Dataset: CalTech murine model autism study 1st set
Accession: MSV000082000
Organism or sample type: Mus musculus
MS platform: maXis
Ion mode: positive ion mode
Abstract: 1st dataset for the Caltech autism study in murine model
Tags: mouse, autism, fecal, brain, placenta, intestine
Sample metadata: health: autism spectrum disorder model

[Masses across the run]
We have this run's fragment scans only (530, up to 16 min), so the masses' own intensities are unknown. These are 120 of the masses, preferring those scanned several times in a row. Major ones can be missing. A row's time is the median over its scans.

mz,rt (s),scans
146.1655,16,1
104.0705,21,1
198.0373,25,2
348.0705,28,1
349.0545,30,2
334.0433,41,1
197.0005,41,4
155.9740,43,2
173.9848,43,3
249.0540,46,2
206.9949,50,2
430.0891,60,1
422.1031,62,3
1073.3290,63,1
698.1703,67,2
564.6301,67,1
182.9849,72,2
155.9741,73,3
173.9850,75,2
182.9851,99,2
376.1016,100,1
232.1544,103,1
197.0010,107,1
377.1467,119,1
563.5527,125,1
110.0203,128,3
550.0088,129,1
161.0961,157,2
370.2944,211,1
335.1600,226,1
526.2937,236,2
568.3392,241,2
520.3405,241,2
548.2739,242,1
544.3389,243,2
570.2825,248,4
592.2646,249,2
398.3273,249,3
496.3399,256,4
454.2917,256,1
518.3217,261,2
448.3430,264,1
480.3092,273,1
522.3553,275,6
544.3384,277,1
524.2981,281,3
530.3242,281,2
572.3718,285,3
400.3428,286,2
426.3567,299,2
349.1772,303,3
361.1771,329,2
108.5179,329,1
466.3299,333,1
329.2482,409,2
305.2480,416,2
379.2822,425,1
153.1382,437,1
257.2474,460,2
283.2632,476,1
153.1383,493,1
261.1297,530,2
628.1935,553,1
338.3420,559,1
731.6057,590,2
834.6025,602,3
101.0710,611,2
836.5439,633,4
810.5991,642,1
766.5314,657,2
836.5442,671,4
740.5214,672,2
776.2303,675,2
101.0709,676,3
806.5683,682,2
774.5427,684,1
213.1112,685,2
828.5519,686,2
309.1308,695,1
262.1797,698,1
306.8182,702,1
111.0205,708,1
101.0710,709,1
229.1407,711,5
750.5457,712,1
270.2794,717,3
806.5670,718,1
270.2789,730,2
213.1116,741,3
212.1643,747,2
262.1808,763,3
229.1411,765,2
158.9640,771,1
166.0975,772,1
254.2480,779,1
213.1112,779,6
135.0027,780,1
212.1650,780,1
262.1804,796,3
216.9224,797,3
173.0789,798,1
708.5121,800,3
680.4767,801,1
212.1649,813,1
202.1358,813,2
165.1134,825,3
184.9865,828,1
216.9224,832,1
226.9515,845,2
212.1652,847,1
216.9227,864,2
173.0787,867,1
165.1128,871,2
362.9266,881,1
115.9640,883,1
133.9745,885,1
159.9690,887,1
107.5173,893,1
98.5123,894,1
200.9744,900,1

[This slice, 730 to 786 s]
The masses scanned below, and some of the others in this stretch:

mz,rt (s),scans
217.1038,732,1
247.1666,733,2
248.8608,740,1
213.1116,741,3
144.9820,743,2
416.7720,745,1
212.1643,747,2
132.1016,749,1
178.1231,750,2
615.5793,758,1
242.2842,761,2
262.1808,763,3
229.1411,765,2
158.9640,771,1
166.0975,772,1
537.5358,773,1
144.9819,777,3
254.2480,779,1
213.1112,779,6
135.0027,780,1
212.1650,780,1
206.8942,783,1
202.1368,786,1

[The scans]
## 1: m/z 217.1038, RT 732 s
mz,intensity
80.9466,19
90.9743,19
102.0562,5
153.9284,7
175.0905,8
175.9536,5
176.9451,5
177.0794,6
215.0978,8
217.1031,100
Likely inorganic or metal-containing ion. A better scan would help confirm this. (p = 0.75)

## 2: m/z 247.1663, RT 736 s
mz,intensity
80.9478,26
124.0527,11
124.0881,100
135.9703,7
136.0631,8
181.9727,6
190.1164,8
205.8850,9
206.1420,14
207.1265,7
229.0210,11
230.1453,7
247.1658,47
Best ion formula, uncertain: C12H19N6+. A better scan would help confirm this.

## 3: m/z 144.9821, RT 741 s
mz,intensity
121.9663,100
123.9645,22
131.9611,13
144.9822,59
Likely inorganic or metal-containing ion. (p = 0.80)

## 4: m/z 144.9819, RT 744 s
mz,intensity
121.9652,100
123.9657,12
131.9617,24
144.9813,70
Likely inorganic or metal-containing ion. (p = 0.80)

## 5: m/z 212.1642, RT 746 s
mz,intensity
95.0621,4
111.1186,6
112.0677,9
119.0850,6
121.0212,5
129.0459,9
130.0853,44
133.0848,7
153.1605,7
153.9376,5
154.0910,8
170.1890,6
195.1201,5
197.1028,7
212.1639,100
Ion C12H22NO2+, likely [M+H]+ of C12H21NO2; structure open.

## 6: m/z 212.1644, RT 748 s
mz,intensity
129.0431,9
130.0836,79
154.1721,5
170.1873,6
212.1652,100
Best ion formula, uncertain: C12H22NO2+.

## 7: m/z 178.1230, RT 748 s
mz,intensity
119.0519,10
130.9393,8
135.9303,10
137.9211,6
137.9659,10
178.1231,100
Best ion formula, uncertain: C11H16NO+. A better scan would help confirm this.

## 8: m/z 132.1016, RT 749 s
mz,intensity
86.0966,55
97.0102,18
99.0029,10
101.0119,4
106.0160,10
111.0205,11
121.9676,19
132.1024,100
Composition C6H14NO2+; not identified further. A better scan would help confirm this.

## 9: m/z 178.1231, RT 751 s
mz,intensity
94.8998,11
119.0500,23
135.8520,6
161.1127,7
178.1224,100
Composition C11H16NO+; not identified further. A better scan would help confirm this.

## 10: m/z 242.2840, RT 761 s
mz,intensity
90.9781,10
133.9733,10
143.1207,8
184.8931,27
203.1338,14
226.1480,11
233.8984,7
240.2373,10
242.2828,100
Composition C16H36N+; not identified further.

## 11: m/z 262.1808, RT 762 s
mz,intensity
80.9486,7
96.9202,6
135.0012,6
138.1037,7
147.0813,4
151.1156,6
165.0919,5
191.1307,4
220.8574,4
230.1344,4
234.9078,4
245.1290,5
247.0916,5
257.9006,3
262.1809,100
Best ion formula, uncertain: C16H24NO2+. A better scan would help confirm this.

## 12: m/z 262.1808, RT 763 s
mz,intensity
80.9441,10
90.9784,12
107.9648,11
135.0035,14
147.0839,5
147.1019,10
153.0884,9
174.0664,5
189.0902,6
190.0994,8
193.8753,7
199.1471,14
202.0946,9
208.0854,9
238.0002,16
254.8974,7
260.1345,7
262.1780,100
Best ion formula, uncertain: C16H24NO2+. A better scan would help confirm this.

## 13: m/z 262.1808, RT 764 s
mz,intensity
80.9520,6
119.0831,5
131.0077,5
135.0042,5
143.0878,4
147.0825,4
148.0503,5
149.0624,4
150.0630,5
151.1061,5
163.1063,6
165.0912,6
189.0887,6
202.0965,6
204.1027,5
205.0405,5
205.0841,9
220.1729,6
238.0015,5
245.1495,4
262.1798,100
Best ion formula, uncertain: C16H24NO2+.

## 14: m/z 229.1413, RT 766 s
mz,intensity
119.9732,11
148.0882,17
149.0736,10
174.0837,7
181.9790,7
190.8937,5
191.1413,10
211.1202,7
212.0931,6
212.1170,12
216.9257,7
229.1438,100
Best ion formula, uncertain: C12H21O4+. A better scan would help confirm this.

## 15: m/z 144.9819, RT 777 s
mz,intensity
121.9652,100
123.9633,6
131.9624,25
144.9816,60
Likely inorganic or metal-containing ion. (p = 0.80)

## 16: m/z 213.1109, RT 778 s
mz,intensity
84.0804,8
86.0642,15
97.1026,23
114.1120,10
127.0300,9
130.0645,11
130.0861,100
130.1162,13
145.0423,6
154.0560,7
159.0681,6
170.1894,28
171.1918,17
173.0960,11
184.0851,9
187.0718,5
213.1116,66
By mass alone: 130.0645 C9H8N+, 84.0804 C5H10N+.

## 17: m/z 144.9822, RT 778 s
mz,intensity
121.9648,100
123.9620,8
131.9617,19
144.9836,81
Likely inorganic or metal-containing ion. (p = 0.80)

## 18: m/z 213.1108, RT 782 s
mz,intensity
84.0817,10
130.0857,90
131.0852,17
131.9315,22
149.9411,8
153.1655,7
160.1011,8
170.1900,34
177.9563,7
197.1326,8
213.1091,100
No annotation.

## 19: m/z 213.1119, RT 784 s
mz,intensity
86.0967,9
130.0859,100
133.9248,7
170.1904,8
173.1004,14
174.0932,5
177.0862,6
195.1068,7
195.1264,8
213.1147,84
Unknown.

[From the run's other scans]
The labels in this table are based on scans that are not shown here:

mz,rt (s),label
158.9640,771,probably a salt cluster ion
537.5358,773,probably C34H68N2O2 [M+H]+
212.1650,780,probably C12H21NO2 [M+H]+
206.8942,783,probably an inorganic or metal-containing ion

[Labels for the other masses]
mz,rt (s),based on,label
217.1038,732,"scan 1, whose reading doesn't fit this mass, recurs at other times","unknown (perhaps background, or a peak's tail)"
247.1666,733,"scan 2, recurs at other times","tentatively C12H19N6+ (perhaps background, or a peak's tail)"
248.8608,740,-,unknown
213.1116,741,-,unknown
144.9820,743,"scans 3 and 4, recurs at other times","probably an inorganic or metal-containing ion (perhaps background, or a peak's tail)"
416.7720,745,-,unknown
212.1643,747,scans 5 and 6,probably C12H21NO2 [M+H]+
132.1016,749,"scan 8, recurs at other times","probably C6H14NO2+ (perhaps background, or a peak's tail)"
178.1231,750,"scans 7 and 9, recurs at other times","tentatively C11H16NO+ (perhaps background, or a peak's tail)"
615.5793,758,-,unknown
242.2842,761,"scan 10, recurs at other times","probably C16H36N+ (perhaps background, or a peak's tail)"
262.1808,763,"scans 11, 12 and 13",tentatively C16H24NO2+
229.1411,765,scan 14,tentatively C12H21O4+
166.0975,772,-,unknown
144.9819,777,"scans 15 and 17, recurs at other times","probably an inorganic or metal-containing ion (perhaps background, or a peak's tail)"
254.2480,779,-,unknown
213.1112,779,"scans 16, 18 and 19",unknown
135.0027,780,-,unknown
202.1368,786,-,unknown